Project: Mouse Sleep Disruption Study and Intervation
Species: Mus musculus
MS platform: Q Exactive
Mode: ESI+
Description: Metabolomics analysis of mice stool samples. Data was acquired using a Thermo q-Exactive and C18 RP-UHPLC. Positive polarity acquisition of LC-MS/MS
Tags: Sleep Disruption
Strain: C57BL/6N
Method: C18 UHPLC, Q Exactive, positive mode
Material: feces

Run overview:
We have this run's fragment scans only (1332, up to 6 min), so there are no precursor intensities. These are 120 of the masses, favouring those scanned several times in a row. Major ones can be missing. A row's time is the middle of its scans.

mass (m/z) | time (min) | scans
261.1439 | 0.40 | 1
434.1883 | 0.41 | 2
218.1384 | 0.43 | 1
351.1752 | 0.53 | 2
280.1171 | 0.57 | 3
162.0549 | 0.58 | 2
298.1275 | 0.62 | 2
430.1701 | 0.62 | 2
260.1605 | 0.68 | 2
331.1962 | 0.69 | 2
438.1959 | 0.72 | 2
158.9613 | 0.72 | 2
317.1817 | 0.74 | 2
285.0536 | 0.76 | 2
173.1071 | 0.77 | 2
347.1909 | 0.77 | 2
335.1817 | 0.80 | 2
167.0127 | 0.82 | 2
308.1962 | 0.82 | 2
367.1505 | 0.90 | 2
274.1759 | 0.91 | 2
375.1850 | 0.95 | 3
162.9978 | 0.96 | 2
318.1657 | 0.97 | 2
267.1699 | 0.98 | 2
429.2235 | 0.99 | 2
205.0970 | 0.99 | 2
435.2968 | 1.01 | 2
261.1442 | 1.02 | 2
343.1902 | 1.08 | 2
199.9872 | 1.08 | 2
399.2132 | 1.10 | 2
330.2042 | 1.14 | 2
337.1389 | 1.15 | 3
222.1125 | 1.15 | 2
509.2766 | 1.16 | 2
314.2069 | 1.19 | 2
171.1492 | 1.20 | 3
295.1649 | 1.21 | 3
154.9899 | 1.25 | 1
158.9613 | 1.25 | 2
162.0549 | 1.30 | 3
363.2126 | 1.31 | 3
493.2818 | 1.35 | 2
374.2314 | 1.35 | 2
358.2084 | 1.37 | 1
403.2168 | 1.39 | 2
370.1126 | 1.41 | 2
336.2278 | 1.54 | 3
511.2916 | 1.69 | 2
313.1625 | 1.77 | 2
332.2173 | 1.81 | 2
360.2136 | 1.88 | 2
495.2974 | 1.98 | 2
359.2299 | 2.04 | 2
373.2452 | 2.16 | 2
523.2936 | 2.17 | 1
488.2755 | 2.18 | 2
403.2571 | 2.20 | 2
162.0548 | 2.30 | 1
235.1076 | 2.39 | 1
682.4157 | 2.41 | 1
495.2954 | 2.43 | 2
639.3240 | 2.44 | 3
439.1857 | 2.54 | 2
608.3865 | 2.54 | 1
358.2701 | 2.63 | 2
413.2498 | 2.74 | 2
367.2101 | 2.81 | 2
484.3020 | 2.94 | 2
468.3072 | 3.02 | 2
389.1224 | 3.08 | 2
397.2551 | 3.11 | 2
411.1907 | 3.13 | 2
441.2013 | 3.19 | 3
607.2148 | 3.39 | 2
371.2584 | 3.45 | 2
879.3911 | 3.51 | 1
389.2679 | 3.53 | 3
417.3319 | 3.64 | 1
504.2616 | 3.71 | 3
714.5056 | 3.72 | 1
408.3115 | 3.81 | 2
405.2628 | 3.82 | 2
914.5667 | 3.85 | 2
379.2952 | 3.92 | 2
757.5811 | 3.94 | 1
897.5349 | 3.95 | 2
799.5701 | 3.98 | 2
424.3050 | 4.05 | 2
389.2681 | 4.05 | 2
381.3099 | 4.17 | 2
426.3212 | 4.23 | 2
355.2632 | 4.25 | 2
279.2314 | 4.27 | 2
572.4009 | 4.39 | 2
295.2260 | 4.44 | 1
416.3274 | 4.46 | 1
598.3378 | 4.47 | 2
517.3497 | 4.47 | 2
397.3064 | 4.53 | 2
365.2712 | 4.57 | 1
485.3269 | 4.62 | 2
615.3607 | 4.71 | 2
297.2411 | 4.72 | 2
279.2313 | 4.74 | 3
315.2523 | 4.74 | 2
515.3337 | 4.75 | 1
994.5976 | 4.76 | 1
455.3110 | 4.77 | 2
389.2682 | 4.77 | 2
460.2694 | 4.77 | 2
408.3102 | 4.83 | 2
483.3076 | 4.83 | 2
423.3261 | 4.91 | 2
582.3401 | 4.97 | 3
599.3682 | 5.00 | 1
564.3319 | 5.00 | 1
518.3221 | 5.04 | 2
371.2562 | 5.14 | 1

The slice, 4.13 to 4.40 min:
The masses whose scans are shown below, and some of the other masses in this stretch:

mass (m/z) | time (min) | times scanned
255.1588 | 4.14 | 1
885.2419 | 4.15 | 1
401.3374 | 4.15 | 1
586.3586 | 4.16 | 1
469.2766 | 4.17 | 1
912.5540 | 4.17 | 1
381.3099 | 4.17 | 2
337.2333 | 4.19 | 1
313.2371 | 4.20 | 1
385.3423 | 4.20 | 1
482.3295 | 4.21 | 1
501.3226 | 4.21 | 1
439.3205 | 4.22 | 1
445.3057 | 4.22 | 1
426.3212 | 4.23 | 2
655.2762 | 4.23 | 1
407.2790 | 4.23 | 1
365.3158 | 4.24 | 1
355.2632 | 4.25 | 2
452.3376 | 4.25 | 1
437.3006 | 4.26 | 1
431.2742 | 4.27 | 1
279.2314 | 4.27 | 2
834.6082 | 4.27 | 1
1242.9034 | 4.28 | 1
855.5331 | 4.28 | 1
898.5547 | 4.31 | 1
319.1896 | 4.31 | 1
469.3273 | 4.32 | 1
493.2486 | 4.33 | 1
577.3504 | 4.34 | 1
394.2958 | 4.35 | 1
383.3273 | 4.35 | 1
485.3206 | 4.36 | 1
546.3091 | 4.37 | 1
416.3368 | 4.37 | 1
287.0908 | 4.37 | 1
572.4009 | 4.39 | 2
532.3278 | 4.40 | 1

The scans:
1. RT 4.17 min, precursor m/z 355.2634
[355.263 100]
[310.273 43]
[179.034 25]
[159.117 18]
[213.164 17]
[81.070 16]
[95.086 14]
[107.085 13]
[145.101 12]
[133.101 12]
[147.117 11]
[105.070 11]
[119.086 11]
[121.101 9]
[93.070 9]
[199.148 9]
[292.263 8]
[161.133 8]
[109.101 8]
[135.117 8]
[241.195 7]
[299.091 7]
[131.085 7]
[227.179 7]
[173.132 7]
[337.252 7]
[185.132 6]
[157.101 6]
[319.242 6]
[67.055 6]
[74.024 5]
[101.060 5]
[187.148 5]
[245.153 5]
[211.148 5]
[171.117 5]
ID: The ion is C24H35O2+. Confidence 0.94. Likely class: Steroids and steroid derivatives. May be an in-source fragment.
Peaks: 67.055 C5H7+; 81.070 C6H9+; 93.070 C7H9+; 95.086 C7H11+; 101.060 C5H9O2+; 105.070 C8H9+; 107.085 C8H11+; 109.101 C8H13+; 119.086 C9H11+; 121.101 C9H13+; 131.085 C10H11+; 133.101 C10H13+; 135.117 C10H15+; 145.101 C11H13+; 147.117 C11H15+; 157.101 C12H13+; 159.117 C12H15+; 161.133 C12H17+; 171.117 C13H15+; 173.132 C13H17+; 185.132 C14H17+; 187.148 C14H19+; 199.148 C15H19+; 211.148 C16H19+; 213.164 C16H21+; 227.179 C17H23+; 241.195 C18H25+; 245.153 C16H21O2+; 319.242 C24H31+ loss of 2 H2O; 337.252 C24H33O+ loss of H2O; 355.263 precursor

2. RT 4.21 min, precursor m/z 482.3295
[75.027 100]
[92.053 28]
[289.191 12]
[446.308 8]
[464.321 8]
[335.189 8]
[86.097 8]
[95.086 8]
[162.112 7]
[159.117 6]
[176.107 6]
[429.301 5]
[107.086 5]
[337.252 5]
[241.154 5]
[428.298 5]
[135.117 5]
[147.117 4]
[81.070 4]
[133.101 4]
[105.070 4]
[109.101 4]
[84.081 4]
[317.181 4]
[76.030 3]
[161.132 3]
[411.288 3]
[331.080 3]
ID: [M+H]+ of C27H47NO4S; best candidate, uncertain: CSCCNC(=O)CCC(C)C1CCC2C3C(O)C(O)C4CC(O)CCC4(C)C3CCC12C. Confidence 0.65.
Peaks: 75.027 C3H7S+; 81.070 C6H9+; 86.097 C5H12N+; 92.053 C3H10NS+; 95.086 C7H11+; 107.086 C8H11+; 135.117 C10H15+; 147.117 C11H15+; 159.117 C12H15+; 162.112 C7H16NO3+; 176.107 C11H14NO+; 337.252 C24H33O+; 428.298 C27H42NOS+ loss of 3 H2O; 429.301 C24H45O4S+ loss of C3H3N; 446.308 C27H44NO2S+ loss of 2 H2O; 464.321 C27H46NO3S+ loss of H2O
Ranked candidates for C27H47NO4S [M+H]+: CSCCNC(=O)CCC(C)C1CCC2C3C(O)C(O)C4CC(O)CCC4(C)C3CCC12C: 0.65; CSCCNC(=O)CCC(C)C1CCC2C3C(O)CC4CC(O)CCC4(C)C3CC(O)C12C: 0.06; something else: 0.29

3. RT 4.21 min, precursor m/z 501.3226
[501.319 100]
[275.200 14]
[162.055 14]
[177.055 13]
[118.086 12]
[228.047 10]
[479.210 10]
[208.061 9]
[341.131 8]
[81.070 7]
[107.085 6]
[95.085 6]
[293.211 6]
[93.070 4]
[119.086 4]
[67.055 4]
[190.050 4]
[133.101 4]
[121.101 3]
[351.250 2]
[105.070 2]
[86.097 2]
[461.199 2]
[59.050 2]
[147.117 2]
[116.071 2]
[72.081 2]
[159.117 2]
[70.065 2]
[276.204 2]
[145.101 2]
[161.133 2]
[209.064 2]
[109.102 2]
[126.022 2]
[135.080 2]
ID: Low-mass fragments fit 161.133 C12H17+, 159.117 C12H15+, 147.117 C11H15+, 145.101 C11H13+, 133.101 C10H13+, 121.101 C9H13+, 119.086 C9H11+, 118.086 C5H12NO2+, 116.071 C5H10NO2+, 109.102 C8H13+, 107.085 C8H11+, 105.070 C8H9+, 95.085 C7H11+, 93.070 C7H9+, 86.097 C5H12N+, 81.070 C6H9+, 72.081 C4H10N+, 70.065 C4H8N+, 67.055 C5H7+, 59.050 C3H7O+. Commonly read as 86.097 (leucine or isoleucine immonium), though other structures fit. No confident formula. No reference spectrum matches.

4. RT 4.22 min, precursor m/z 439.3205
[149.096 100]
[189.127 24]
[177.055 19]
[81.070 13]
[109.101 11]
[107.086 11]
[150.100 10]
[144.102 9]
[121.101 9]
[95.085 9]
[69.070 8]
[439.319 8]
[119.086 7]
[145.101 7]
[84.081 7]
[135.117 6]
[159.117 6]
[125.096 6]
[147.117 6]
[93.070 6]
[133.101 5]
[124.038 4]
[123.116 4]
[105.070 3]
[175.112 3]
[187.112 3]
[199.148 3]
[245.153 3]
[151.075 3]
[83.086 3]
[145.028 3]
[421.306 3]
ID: The ion is C29H43O3+. This scan alone may not settle the call. Confidence 0.95.
Peaks: 69.070 C5H9+; 81.070 C6H9+; 93.070 C7H9+; 95.085 C7H11+; 107.086 C8H11+; 109.101 C8H13+; 119.086 C9H11+; 121.101 C9H13+; 125.096 C8H13O+; 133.101 C10H13+; 135.117 C10H15+; 145.101 C11H13+; 147.117 C11H15+; 149.096 C10H13O+; 159.117 C12H15+; 177.055 C10H9O3+; 189.127 C13H17O+; 439.319 precursor

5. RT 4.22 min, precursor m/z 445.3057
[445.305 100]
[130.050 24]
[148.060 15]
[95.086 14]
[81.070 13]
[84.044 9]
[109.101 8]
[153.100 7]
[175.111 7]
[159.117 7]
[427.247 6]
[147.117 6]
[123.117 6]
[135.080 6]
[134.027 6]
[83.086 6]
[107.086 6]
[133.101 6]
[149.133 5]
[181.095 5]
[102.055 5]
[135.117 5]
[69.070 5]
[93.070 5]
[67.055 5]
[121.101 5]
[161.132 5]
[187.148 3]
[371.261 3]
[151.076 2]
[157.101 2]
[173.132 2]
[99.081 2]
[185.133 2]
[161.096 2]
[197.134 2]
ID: Low-mass fragments fit 173.132 C13H17+, 161.132 C12H17+, 159.117 C12H15+, 157.101 C12H13+, 149.133 C11H17+, 147.117 C11H15+, 135.117 C10H15+, 133.101 C10H13+, 130.050 C5H8NO3+, 123.117 C9H15+, 121.101 C9H13+, 109.101 C8H13+, 107.086 C8H11+, 102.055 C4H8NO2+, 95.086 C7H11+, 93.070 C7H9+, 84.044 C4H6NO+, 83.086 C6H11+, 81.070 C6H9+, 69.070 C5H9+, 67.055 C5H7+. Commonly read as 84.044 (glutamate or glutamine fragment), though other structures fit. No confident formula. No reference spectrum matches. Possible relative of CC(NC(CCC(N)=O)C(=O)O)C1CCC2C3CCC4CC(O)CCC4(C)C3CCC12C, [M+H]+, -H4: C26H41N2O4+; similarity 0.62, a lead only.

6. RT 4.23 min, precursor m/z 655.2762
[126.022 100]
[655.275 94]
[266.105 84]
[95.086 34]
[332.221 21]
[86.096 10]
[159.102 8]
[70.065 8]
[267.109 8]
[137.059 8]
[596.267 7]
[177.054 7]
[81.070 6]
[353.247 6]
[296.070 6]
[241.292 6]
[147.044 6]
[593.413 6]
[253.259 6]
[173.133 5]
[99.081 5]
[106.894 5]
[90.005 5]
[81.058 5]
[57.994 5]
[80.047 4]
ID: Best ion formula, uncertain: C36H39N4O8+. This scan alone may not settle the call. Confidence 0.74.
Peaks: 70.065 C4H8N+; 81.070 C6H9+; 86.096 C5H12N+; 95.086 C7H11+; 99.081 C6H11O+; 137.059 C8H9O2+; 147.044 C9H7O2+; 159.102 C8H15O3+; 173.133 C13H17+; 177.054 C10H9O3+; 266.105 C16H14N2O2+•; 332.221 C20H30NO3+; 353.247 C24H33O2+; 655.275 precursor

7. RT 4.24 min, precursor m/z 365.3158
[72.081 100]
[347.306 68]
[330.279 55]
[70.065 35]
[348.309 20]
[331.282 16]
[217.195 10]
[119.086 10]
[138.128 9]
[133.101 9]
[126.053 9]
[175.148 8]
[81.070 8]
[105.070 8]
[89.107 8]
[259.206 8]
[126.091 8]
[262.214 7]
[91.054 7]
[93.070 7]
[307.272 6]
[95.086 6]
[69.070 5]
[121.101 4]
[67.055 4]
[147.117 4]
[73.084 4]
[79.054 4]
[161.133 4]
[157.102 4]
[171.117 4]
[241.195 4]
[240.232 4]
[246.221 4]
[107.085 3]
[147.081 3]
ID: Tentatively the lipid FA 18:3;O amide of putrescine (C22H40N2O2, [M+H]+). Confidence 0.81.
Peaks: 67.055 C5H7+; 69.070 C5H9+; 70.065 C4H8N+; 72.081 C4H10N+; 79.054 C6H7+; 81.070 C6H9+; 89.107 C4H13N2+; 91.054 C7H7+; 93.070 C7H9+; 95.086 C7H11+; 105.070 C8H9+; 119.086 C9H11+; 121.101 C9H13+; 126.091 C7H12NO+; 133.101 C10H13+; 138.128 C9H16N+; 147.117 C11H15+; 157.102 C12H13+; 161.133 C12H17+; 171.117 C13H15+; 175.148 C13H19+; 217.195 C16H25+; 330.279 C22H36NO+ loss of H2O + NH3; 347.306 C22H39N2O+ loss of H2O

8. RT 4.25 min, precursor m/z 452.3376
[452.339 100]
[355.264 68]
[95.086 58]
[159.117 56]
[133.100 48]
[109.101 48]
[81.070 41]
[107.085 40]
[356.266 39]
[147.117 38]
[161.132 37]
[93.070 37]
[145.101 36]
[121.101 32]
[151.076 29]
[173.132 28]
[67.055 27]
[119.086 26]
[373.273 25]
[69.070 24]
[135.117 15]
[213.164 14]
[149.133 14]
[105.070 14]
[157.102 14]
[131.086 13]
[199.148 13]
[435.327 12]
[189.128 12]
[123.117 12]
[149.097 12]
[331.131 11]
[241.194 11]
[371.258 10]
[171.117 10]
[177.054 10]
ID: Best ion formula, uncertain: C26H46NO5+. Confidence 0.74.
Peaks: 67.055 C5H7+; 69.070 C5H9+; 81.070 C6H9+; 93.070 C7H9+; 95.086 C7H11+; 105.070 C8H9+; 107.085 C8H11+; 109.101 C8H13+; 119.086 C9H11+; 121.101 C9H13+; 123.117 C9H15+; 131.086 C10H11+; 133.100 C10H13+; 135.117 C10H15+; 145.101 C11H13+; 147.117 C11H15+; 149.097 C10H13O+; 149.133 C11H17+; 151.076 C9H11O2+; 157.102 C12H13+; 159.117 C12H15+; 161.132 C12H17+; 171.117 C13H15+; 173.132 C13H17+; 177.054 C10H9O3+; 189.128 C13H17O+; 199.148 C15H19+; 213.164 C16H21+; 241.194 C18H25+; 355.264 C24H35O2+; 371.258 C24H35O3+; 373.273 C24H37O3+; 452.339 precursor

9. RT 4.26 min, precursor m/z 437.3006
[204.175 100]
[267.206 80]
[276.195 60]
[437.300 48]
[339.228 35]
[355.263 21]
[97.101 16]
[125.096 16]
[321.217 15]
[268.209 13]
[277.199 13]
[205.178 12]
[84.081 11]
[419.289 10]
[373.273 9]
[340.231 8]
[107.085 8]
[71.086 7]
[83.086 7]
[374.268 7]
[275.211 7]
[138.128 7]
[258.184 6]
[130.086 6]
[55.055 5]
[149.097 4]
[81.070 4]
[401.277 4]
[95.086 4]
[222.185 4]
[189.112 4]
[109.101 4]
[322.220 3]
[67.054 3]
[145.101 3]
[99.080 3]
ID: Best ion formula, uncertain: C24H41N2O5+. Confidence 0.64.
Peaks: 55.055 C4H7+; 71.086 C5H11+; 81.070 C6H9+; 83.086 C6H11+; 84.081 C5H10N+; 95.086 C7H11+; 97.101 C7H13+; 107.085 C8H11+; 125.096 C8H13O+; 130.086 C6H12NO2+; 138.128 C9H16N+; 149.097 C10H13O+; 204.175 C14H22N+; 258.184 C17H24NO+; 267.206 C15H27N2O2+; 275.211 C17H27N2O+; 276.195 C17H26NO2+; 321.217 C18H29N2O3+; 339.228 C18H31N2O4+ loss of C6H10O; 374.268 C23H36NO3+ loss of CH5NO2; 401.277 C24H37N2O3+ loss of 2 H2O; 419.289 C24H39N2O4+ loss of H2O; 437.300 precursor

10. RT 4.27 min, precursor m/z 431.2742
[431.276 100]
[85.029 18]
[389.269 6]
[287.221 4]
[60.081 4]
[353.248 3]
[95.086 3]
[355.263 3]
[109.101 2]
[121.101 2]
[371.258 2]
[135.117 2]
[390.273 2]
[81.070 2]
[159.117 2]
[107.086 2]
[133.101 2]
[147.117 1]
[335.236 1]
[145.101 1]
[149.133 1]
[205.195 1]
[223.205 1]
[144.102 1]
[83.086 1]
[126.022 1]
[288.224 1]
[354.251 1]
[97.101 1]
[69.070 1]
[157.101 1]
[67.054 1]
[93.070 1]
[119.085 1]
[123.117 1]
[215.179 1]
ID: Best ion formula, uncertain: C24H40NaO5+. This scan alone may not settle the call. Confidence 0.58.
Peaks: 67.054 C5H7+; 69.070 C5H9+; 81.070 C6H9+; 83.086 C6H11+; 85.029 C4H5O2+; 93.070 C7H9+; 95.086 C7H11+; 97.101 C7H13+; 107.086 C8H11+; 109.101 C8H13+; 119.085 C9H11+; 121.101 C9H13+; 123.117 C9H15+; 133.101 C10H13+; 135.117 C10H15+; 145.101 C11H13+; 147.117 C11H15+; 149.133 C11H17+; 157.101 C12H13+; 159.117 C12H15+; 205.195 C15H25+; 215.179 C16H23+; 223.205 C15H27O+; 287.221 C16H31O4+; 353.248 C24H33O2+; 389.269 C24H37O4+; 431.276 precursor

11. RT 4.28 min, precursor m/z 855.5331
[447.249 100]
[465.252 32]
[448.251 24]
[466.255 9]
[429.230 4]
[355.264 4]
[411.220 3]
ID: Best ion formula, uncertain: C48H80KO10+. This ion alone may not settle the call. Confidence 0.53.
Peaks: 447.249 C24H40KO5+; 465.252 C31H38KO+

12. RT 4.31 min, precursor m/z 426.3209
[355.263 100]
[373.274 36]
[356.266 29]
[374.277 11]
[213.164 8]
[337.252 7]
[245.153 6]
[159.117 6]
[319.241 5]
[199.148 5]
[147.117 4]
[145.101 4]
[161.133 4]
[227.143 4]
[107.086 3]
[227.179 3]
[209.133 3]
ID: Neutral formula C24H40O5 ([M+NH4]+); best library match cholic acid, SMILES CC(CCC(=O)O)C1CCC2C3C(O)CC4CC(O)CCC4(C)C3CC(O)C12C. (Steroids and steroid derivatives).
Peaks: 107.086 C8H11+; 145.101 C11H13+; 147.117 C11H15+; 159.117 C12H15+; 161.133 C12H17+; 199.148 C15H19+; 209.133 C16H17+; 213.164 C16H21+; 227.143 C16H19O+; 227.179 C17H23+; 337.252 C24H33O+; 355.263 C24H35O2+; 373.274 C24H37O3+ loss of 2 H2O + NH3

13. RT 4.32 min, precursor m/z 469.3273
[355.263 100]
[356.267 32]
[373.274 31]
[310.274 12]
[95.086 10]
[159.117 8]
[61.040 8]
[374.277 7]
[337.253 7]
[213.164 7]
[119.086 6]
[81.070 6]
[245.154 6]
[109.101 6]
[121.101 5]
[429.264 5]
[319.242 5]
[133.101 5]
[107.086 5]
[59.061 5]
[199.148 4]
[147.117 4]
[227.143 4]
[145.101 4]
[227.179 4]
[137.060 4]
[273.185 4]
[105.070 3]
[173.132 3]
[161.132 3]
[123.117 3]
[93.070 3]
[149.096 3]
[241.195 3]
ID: Ion C25H45N2O6+, likely [M+NH4]+ of C25H41NO6; structure open. Confidence 0.83.
Peaks: 59.061 C2H7N2+; 81.070 C6H9+; 95.086 C7H11+; 107.086 C8H11+; 109.101 C8H13+; 119.086 C9H11+; 121.101 C9H13+; 133.101 C10H13+; 147.117 C11H15+; 159.117 C12H15+; 199.148 C15H19+; 213.164 C16H21+; 245.154 C16H21O2+; 310.274 C19H36NO2+; 319.242 C24H31+; 337.253 C24H33O+; 355.263 C24H35O2+; 373.274 C24H37O3+
Ranked candidates for C25H41NO6 [M+NH4]+: CC(CCC(=O)O)C1CCC2C3C(O)CC4CC(OC(N)=O)CCC4(C)C3CC(O)C12C (in silico): 0.22; something else: 0.78

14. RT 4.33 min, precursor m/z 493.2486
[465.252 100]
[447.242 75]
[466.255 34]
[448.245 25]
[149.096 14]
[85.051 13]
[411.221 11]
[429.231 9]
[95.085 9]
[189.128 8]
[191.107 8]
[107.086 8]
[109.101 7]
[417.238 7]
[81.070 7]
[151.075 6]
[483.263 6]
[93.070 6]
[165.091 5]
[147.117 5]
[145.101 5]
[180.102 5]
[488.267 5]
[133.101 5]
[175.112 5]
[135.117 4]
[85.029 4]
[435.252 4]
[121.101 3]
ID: Losses from the precursor: CO to 465.252, CH2O2 to 447.242. Low-mass fragments fit 147.117 C11H15+, 109.101 C8H13+, 107.086 C8H11+, 95.085 C7H11+, 93.070 C7H9+, 81.070 C6H9+. No confident formula. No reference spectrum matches.

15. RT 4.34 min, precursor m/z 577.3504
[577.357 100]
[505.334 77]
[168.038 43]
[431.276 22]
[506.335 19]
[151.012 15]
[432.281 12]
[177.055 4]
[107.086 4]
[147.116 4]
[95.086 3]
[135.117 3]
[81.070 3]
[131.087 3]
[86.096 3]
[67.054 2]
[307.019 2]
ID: Best ion formula, uncertain: C27H54NaO11+. This scan alone may not settle the call. Confidence 0.69.
Peaks: 95.086 C7H11+; 107.086 C8H11+; 147.116 C11H15+; 177.055 C10H9O3+; 577.357 precursor
Ranked candidates for C27H54O11 [M+Na]+: CCCCCCCCOCCOCCOCCOCCOCCOCCOCCOCCOCCC(=O)O: 0.32; something else: 0.68

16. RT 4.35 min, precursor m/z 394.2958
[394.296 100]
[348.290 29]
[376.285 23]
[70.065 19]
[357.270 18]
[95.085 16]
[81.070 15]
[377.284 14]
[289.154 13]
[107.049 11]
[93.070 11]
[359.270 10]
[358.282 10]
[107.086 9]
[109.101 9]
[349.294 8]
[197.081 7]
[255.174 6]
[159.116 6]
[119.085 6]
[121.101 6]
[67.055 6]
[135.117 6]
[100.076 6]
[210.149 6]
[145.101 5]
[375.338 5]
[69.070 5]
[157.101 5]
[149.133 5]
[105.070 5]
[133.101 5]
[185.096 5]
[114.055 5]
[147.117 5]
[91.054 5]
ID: Best ion formula, uncertain: C23H40NO4+. Confidence 0.59.
Peaks: 67.055 C5H7+; 69.070 C5H9+; 70.065 C4H8N+; 81.070 C6H9+; 91.054 C7H7+; 93.070 C7H9+; 95.085 C7H11+; 100.076 C5H10NO+; 105.070 C8H9+; 107.049 C7H7O+; 107.086 C8H11+; 109.101 C8H13+; 114.055 C5H8NO2+; 119.085 C9H11+; 121.101 C9H13+; 133.101 C10H13+; 135.117 C10H15+; 145.101 C11H13+; 147.117 C11H15+; 149.133 C11H17+; 157.101 C12H13+; 159.116 C12H15+; 185.096 C13H13O+; 197.081 C10H13O4+; 210.149 C12H20NO2+; 348.290 C22H38NO2+ loss of CH2O2; 376.285 C23H38NO3+ loss of H2O; 394.296 precursor

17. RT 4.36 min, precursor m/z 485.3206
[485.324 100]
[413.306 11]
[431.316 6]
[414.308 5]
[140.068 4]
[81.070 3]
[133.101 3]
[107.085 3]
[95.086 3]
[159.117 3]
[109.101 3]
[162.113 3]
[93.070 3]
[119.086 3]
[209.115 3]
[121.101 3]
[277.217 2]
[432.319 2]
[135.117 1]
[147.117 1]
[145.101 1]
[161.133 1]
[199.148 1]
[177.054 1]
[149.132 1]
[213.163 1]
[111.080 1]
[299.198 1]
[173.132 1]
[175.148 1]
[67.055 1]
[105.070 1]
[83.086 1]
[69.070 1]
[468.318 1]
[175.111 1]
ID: Low-mass fragments fit 173.132 C13H17+, 162.113 C7H16NO3+, 161.133 C12H17+, 159.117 C12H15+, 149.132 C11H17+, 147.117 C11H15+, 145.101 C11H13+, 135.117 C10H15+, 133.101 C10H13+, 121.101 C9H13+, 119.086 C9H11+, 109.101 C8H13+, 107.085 C8H11+, 105.070 C8H9+, 95.086 C7H11+, 93.070 C7H9+, 83.086 C6H11+, 81.070 C6H9+, 69.070 C5H9+, 67.055 C5H7+. No confident formula. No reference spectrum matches.

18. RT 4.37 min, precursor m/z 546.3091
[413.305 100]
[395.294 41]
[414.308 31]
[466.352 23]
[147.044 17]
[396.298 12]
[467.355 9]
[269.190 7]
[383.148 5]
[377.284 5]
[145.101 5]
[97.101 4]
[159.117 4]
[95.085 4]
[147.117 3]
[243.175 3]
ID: Best ion formula, uncertain: C27H48NO8S+. This scan alone may not settle the call.

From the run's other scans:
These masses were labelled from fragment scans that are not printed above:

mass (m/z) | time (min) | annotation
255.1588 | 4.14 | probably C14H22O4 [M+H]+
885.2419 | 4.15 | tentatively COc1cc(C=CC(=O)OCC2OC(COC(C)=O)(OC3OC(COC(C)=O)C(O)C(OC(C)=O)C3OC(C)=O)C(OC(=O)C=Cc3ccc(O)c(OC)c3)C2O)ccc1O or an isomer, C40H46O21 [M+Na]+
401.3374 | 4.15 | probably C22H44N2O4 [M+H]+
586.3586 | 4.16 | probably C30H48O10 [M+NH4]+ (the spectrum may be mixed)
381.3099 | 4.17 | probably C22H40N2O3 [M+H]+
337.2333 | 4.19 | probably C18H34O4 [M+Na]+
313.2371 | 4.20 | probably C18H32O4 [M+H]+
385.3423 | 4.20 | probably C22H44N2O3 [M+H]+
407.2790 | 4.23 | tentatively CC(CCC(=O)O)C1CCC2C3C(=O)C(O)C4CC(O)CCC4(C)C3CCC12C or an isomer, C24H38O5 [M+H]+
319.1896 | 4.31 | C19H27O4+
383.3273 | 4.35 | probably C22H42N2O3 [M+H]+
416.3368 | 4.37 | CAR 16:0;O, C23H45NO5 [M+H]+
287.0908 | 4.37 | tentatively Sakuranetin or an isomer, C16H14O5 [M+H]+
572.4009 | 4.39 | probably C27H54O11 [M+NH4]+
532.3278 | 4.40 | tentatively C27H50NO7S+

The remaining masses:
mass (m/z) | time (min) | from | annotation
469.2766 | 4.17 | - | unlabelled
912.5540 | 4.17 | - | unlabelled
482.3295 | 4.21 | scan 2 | tentatively CSCCNC(=O)CCC(C)C1CCC2C3C(O)C(O)C4CC(O)CCC4(C)C3CCC12C, C27H47NO4S [M+H]+
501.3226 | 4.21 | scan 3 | unlabelled
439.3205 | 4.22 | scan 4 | probably C29H43O3+
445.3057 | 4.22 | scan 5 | unlabelled
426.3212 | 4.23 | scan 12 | putatively cholic acid, C24H40O5 [M+NH4]+
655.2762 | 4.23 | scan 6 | tentatively C36H39N4O8+
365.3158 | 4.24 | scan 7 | tentatively FA 18:3;O amide of putrescine, C22H40N2O2 [M+H]+
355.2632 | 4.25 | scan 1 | C24H35O2+
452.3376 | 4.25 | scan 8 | tentatively C26H46NO5+
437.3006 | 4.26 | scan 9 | tentatively C24H41N2O5+
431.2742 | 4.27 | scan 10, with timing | probably [M+Na]+ of the molecule that gives 426.3212 (putatively cholic acid)
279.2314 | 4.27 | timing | probably [M+H-2H2O]+ of the molecule that gives 337.2333 (C18H34O4)
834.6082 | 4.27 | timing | probably [2M+NH4]+ of the molecule that gives 426.3212 (putatively cholic acid)
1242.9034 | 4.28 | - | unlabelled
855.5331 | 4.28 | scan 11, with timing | probably [2M+K]+ of the molecule that gives 426.3212 (putatively cholic acid)
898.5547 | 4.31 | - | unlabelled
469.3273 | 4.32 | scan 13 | probably C25H41NO6 [M+NH4]+
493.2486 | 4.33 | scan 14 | unlabelled
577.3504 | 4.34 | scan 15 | tentatively C27H54NaO11+
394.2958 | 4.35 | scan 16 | tentatively C23H40NO4+
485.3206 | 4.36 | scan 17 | unlabelled
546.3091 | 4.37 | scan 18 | tentatively C27H48NO8S+

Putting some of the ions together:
- At 4.19 min, 2 masses probably come from one molecule, C18H34O4: 337.2333 [M+Na]+ and 279.2314 [M+H-2H2O]+.
- At 4.23 min, 4 masses probably come from one molecule, putatively cholic acid (C24H40O5): 426.3212 [M+NH4]+, 431.2742 [M+Na]+, 834.6082 [2M+NH4]+ and 855.5331 [2M+K]+.